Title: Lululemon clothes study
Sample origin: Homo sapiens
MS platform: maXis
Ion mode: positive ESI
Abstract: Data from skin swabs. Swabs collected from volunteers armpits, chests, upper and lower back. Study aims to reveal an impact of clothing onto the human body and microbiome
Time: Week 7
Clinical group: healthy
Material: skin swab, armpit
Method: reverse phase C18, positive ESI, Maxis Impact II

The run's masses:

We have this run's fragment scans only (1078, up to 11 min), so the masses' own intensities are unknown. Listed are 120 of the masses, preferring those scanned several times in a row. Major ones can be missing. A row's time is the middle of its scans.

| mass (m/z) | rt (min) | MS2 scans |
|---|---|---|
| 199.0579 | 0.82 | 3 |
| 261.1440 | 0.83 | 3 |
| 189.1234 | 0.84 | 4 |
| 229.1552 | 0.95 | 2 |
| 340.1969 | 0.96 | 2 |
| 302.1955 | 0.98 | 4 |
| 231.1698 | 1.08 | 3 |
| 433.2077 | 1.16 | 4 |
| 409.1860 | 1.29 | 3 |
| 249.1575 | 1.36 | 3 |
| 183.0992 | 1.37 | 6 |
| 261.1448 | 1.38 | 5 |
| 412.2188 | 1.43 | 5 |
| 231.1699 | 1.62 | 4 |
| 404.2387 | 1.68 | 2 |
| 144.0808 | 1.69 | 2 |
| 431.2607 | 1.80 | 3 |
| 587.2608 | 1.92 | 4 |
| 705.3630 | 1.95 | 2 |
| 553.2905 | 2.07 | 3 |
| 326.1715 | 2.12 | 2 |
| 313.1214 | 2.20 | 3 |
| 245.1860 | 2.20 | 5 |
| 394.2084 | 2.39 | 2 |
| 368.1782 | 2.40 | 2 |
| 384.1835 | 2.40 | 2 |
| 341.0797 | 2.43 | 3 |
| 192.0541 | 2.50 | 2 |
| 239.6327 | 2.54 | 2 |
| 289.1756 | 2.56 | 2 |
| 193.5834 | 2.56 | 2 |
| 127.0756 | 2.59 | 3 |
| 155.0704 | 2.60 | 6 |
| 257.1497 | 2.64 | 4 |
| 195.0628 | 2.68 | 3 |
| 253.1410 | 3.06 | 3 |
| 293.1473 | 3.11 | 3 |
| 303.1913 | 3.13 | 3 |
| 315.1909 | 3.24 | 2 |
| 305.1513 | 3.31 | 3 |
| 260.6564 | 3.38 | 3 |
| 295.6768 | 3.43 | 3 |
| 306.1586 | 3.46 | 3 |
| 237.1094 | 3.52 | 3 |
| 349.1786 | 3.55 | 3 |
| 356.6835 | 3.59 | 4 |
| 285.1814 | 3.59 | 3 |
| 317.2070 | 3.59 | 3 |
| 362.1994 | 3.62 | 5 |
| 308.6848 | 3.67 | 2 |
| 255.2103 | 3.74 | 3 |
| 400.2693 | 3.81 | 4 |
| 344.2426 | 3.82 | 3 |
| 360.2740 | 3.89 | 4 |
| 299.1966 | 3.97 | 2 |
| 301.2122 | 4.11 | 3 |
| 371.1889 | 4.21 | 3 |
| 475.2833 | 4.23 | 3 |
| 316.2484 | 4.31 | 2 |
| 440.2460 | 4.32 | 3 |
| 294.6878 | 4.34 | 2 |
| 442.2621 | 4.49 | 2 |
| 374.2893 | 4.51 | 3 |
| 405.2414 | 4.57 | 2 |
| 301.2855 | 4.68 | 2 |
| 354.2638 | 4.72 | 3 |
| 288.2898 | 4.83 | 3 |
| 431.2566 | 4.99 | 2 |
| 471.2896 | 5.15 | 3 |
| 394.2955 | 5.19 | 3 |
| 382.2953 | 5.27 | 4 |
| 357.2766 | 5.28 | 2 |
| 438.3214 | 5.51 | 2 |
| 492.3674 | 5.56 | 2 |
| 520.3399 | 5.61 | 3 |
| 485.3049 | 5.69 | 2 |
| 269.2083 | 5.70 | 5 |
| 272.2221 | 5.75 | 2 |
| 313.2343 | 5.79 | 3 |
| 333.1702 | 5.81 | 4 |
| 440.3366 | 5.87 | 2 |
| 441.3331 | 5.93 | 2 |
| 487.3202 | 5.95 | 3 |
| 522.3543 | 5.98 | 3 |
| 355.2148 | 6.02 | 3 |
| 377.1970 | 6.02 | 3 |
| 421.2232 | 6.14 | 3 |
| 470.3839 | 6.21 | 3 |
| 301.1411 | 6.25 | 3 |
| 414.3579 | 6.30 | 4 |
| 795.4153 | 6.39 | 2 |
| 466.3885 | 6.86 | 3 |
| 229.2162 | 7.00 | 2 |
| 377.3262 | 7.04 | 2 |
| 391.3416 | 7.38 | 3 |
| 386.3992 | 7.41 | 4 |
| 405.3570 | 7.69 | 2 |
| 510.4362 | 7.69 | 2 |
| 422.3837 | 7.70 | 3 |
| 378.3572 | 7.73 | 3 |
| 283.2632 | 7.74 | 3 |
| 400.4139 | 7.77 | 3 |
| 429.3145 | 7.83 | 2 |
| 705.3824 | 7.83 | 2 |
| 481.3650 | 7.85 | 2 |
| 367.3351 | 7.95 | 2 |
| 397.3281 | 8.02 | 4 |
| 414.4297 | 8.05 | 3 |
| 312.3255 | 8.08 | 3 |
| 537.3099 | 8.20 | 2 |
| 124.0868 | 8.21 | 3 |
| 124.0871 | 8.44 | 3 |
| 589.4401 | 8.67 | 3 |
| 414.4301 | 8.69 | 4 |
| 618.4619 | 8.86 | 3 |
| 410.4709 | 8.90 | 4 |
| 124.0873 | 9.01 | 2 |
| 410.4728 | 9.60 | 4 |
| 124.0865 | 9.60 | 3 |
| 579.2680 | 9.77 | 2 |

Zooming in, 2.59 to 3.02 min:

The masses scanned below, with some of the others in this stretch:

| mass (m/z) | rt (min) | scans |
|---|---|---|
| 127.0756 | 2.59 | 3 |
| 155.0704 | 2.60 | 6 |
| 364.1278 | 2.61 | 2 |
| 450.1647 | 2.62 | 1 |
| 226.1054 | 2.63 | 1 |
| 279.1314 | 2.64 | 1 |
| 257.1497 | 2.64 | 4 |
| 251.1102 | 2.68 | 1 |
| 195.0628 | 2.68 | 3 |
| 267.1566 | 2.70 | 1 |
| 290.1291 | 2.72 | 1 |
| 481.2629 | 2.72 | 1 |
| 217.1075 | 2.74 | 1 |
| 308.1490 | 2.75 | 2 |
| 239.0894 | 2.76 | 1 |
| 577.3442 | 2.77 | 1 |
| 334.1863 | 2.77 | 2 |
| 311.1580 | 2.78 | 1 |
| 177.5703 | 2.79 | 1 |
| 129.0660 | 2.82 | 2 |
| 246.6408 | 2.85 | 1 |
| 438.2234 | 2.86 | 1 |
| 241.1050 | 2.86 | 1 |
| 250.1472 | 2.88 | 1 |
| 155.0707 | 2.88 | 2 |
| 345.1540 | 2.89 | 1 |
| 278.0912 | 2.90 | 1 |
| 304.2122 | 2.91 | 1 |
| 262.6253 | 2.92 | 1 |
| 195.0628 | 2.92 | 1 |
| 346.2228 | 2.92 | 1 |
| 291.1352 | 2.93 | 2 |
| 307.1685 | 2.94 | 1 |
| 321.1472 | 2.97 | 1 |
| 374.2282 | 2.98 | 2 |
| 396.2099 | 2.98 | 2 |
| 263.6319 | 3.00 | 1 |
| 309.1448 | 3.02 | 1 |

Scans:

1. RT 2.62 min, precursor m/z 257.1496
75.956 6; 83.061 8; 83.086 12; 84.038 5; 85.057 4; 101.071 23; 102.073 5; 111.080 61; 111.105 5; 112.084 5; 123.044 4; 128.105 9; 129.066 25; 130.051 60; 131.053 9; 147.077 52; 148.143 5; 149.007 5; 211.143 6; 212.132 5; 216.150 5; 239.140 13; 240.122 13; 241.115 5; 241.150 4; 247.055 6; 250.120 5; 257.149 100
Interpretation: C12H21N2O4+; most likely C12H20N2O4 as [M+H]+. No structure assigned. Likely class: Carboxylic acids and derivatives.
Peaks: 83.061 = C4H7N2+; 83.086 = C6H11+; 101.071 = C4H9N2O+; 111.080 = C7H11O+; 123.044 = C7H7O2+; 129.066 = C5H9N2O2+; 130.051 = C5H8NO3+; 147.077 = C5H11N2O3+; 211.143 = C11H19N2O2+; 239.140 = C12H19N2O3+; 240.122 = C12H18NO4+; 257.149 = C12H21N2O4+ (precursor)

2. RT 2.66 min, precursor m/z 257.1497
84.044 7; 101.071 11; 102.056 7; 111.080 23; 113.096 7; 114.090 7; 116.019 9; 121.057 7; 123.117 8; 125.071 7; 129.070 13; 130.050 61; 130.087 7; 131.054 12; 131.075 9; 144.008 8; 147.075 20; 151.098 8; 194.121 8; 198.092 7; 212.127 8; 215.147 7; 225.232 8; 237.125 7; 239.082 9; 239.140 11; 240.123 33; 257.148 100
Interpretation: C12H21N2O4+; most likely C12H20N2O4 as [M+H]+. No structure assigned. Likely class: Carboxylic acids and derivatives.
Peaks: 84.044 = C4H6NO+; 101.071 = C4H9N2O+; 102.056 = C4H8NO2+; 111.080 = C7H11O+; 113.096 = C7H13O+; 114.090 = C6H12NO+; 123.117 = C9H15+; 125.071 = C6H9N2O+; 129.070 = C10H9+; 130.050 = C5H8NO3+; 130.087 = C6H12NO2+; 147.075 = C5H11N2O3+; 151.098 = C6H15O4+; 212.127 = C11H18NO3+; 239.140 = C12H19N2O3+; 240.123 = C12H18NO4+; 257.148 = C12H21N2O4+ (precursor)
Ranked candidates for C12H20N2O4 [M+H]+: 20% 5-amino-2-(3-methylidenehexanoylamino)-5-oxopentanoic acid, C=C(CCC)CC(=O)NC(CCC(N)=O)C(=O)O; 5% N(2)-[(2E)-3-methylhex-2-enoyl]-glutamine, CCCC(C)=CC(=O)NC(CCC(N)=O)C(=O)O; 5% 5-amino-2-(hept-2-enoylamino)-5-oxopentanoic acid, CCCCC=CC(=O)NC(CCC(N)=O)C(=O)O (in silico); 70% other

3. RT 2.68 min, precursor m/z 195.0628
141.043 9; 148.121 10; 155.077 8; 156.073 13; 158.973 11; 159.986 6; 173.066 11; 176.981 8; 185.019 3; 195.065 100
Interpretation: Composition C8H12NaO4+; not identified further. This ion alone may not settle the call.

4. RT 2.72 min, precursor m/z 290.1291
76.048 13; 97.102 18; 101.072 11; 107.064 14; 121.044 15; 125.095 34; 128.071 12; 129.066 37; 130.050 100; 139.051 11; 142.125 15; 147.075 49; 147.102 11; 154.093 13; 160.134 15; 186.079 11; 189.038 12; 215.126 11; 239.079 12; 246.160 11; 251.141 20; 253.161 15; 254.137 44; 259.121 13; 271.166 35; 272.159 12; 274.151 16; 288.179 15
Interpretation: Low-mass fragments fit 147.075 C5H11N2O3+, 101.072 C4H9N2O+, 97.102 C7H13+.

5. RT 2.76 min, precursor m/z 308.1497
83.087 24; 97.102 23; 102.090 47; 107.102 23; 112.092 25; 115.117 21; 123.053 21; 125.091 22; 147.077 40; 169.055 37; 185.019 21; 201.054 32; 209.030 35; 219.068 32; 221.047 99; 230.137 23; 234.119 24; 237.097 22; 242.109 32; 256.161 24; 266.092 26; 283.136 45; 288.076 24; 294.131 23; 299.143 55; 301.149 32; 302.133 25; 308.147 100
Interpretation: Best ion formula, uncertain: C16H22NO5+. This ion alone may not settle the call. Some main peaks are unassigned, so the spectrum may be mixed.

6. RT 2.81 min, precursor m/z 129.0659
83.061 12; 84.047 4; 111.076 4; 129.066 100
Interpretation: Composition C5H9N2O2+; not identified further. Likely class: Carboxylic acids and derivatives. Possibly formed in the source.
Peaks: 83.061 = C4H7N2+; 129.066 = C5H9N2O2+ (precursor)

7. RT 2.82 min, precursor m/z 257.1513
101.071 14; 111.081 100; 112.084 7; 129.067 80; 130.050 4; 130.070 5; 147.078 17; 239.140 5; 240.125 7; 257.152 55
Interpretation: C12H21N2O4+; most likely C12H20N2O4 as [M+H]+. No structure assigned. Likely class: Carboxylic acids and derivatives.
Peaks: 101.071 = C4H9N2O+; 111.081 = C7H11O+; 129.067 = C5H9N2O2+; 147.078 = C5H11N2O3+; 239.140 = C12H19N2O3+; 240.125 = C12H18NO4+; 257.152 = C12H21N2O4+ (precursor)

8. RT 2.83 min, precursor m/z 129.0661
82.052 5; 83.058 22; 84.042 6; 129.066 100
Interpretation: Best ion formula, uncertain: C5H9N2O2+. Possibly formed in the source.

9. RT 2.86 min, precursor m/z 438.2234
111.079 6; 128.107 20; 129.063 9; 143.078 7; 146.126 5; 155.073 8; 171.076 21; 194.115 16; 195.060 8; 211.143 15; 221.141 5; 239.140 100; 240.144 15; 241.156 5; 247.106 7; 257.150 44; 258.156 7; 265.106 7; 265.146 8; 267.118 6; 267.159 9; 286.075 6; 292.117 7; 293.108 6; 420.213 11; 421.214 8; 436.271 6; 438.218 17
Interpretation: Mass differences fit H2O to 420.213. Formula candidates: C21H32N3O7+, score 0.48.

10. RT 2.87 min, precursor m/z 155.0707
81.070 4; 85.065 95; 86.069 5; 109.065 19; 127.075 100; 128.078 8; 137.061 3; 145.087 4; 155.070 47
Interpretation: Composition C8H11O3+; not identified further.
Peaks: 85.065 = C5H9O+; 109.065 = C7H9O+; 127.075 = C7H11O2+; 155.070 = C8H11O3+ (precursor)

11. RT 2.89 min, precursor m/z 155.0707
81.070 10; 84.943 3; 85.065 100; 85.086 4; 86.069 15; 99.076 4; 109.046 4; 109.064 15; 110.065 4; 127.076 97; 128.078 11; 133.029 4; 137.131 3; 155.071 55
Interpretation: Composition C8H11O3+; not identified further. A better scan would help confirm this.
Peaks: 81.070 = C6H9+; 85.065 = C5H9O+; 109.064 = C7H9O+; 127.076 = C7H11O2+; 155.071 = C8H11O3+ (precursor)

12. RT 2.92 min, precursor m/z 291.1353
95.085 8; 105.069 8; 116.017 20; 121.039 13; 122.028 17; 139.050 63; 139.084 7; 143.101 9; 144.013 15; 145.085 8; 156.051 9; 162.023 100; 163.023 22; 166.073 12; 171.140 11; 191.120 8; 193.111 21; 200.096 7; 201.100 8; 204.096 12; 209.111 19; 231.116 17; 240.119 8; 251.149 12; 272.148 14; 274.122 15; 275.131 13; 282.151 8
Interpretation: Mass differences fit C2H4O2 to 231.116. Low-mass fragments fit 171.140 C10H19O2+.

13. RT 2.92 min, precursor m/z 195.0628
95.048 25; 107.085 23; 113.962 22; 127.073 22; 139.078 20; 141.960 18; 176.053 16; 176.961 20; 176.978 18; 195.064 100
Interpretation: Composition C8H12NaO4+; not identified further. This ion alone may not settle the call.

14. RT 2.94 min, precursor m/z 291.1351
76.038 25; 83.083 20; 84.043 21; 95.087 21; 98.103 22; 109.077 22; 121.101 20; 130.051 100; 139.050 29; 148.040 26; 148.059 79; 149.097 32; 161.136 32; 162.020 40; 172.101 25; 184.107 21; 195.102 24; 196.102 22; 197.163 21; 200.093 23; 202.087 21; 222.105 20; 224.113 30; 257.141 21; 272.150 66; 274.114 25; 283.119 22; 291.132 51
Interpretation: Low-mass fragments fit 109.077 C6H9N2+, 95.087 C7H11+, 76.038 C2H6NO2+.

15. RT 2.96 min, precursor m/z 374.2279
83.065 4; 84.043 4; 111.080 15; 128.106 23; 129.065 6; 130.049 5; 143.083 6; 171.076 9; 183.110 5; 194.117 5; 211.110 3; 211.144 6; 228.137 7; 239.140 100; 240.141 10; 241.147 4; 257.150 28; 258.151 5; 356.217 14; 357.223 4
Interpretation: C17H32N3O6+; most likely C17H31N3O6 as [M+H]+. No structure assigned. Likely class: Carboxylic acids and derivatives.
Peaks: 111.080 = C7H11O+; 128.106 = C7H14NO+; 129.065 = C5H9N2O2+; 130.049 = C5H8NO3+; 143.083 = C6H11N2O2+; 171.076 = C7H11N2O3+; 194.117 = C11H16NO2+; 211.144 = C11H19N2O2+; 239.140 = C12H19N2O3+; 257.150 = C12H21N2O4+; 356.217 = C17H30N3O5+
Ranked candidates for C17H31N3O6 [M+H]+: 16% CCCCC(O)CC(=O)NC(CCC(N)=O)C(=O)NC(C(=O)O)C(C)C (in silico); 84% other

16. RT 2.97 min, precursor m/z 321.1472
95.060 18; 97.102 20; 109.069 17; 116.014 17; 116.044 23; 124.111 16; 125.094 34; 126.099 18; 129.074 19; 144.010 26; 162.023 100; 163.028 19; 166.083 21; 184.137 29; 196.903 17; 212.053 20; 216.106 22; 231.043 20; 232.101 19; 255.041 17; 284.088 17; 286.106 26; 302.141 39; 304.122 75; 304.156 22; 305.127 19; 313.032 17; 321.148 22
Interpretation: Mass differences fit NH3 to 304.122. Low-mass fragments fit 97.102 C7H13+.

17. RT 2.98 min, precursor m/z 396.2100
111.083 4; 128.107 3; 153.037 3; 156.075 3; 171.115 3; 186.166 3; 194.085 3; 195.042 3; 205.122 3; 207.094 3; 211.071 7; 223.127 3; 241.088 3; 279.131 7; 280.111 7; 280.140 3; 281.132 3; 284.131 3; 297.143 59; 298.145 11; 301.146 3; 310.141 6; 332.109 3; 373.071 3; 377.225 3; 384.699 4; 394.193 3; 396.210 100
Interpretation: Comes out with scan 15, and the two masses fit one molecule, C17H31N3O6, as [M+H]+ there and [M+Na]+ here. That would make the ion C17H31N3NaO6+.
Peaks: 128.107 = C7H14NO+; 223.127 = C8H19N2O5+; 396.210 = C17H31N3NaO6+ (precursor)

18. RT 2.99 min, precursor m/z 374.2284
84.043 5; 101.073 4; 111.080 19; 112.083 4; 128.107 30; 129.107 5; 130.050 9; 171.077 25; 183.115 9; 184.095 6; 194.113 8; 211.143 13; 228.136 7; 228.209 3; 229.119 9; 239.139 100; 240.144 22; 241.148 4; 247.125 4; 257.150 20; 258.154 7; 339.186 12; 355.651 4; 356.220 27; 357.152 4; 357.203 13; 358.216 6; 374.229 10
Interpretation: C17H32N3O6+; most likely C17H31N3O6 as [M+H]+. No structure assigned. Likely class: Carboxylic acids and derivatives.
Peaks: 84.043 = C4H6NO+; 111.080 = C7H11O+; 128.107 = C7H14NO+; 130.050 = C5H8NO3+; 171.077 = C7H11N2O3+; 183.115 = C14H15+; 194.113 = C6H16N3O4+; 211.143 = C11H19N2O2+; 228.136 = C10H18N3O3+; 229.119 = C10H17N2O4+; 239.139 = C12H19N2O3+; 257.150 = C12H21N2O4+; 356.220 = C17H30N3O5+; 357.203 = C17H29N2O6+; 374.229 = C17H32N3O6+ (precursor)
Ranked candidates for C17H31N3O6 [M+H]+: 16% CCCCC(O)CC(=O)NC(CCC(N)=O)C(=O)NC(C(=O)O)C(C)C (in silico); 84% other

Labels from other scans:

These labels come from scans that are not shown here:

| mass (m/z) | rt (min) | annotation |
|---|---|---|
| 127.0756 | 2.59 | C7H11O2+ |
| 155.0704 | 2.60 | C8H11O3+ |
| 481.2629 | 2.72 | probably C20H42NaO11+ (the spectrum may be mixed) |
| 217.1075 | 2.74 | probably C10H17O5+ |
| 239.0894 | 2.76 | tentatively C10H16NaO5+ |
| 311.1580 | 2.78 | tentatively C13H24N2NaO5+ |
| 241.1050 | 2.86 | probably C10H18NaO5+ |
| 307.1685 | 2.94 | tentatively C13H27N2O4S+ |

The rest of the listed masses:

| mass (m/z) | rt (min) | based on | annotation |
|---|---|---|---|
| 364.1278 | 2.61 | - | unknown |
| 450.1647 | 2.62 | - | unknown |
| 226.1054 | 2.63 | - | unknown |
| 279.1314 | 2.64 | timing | probably [M+Na]+ of the molecule that gives 257.1497 (C12H20N2O4) |
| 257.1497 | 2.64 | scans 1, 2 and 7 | probably C12H20N2O4 [M+H]+ |
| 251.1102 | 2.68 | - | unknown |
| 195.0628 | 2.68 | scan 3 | probably C8H12NaO4+ |
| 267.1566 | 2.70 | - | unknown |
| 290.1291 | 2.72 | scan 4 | unknown |
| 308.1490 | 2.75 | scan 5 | tentatively C16H22NO5+ (the spectrum may be mixed) |
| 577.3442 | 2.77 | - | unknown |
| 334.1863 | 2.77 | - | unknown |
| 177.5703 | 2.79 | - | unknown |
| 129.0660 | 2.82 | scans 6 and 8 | C5H9N2O2+ |
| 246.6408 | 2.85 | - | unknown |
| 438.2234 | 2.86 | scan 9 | unknown |
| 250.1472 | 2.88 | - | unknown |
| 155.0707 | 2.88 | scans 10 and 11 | C8H11O3+ |
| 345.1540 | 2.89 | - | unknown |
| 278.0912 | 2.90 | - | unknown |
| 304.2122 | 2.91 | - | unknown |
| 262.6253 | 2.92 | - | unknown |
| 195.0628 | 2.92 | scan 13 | probably C8H12NaO4+ |
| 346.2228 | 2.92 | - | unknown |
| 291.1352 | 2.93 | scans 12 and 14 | unknown |
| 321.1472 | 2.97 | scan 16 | unknown |
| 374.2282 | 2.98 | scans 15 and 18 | probably C17H31N3O6 [M+H]+ |
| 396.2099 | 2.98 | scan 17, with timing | probably [M+Na]+ of the molecule that gives 374.2282 (C17H31N3O6) |
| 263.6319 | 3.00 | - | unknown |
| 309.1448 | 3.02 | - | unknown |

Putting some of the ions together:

- At 2.64 min, 2 masses probably come from one molecule, C12H20N2O4: 257.1497 [M+H]+ and 279.1314 [M+Na]+.
- At 2.98 min, 2 masses probably come from one molecule, C17H31N3O6: 374.2282 [M+H]+ and 396.2099 [M+Na]+.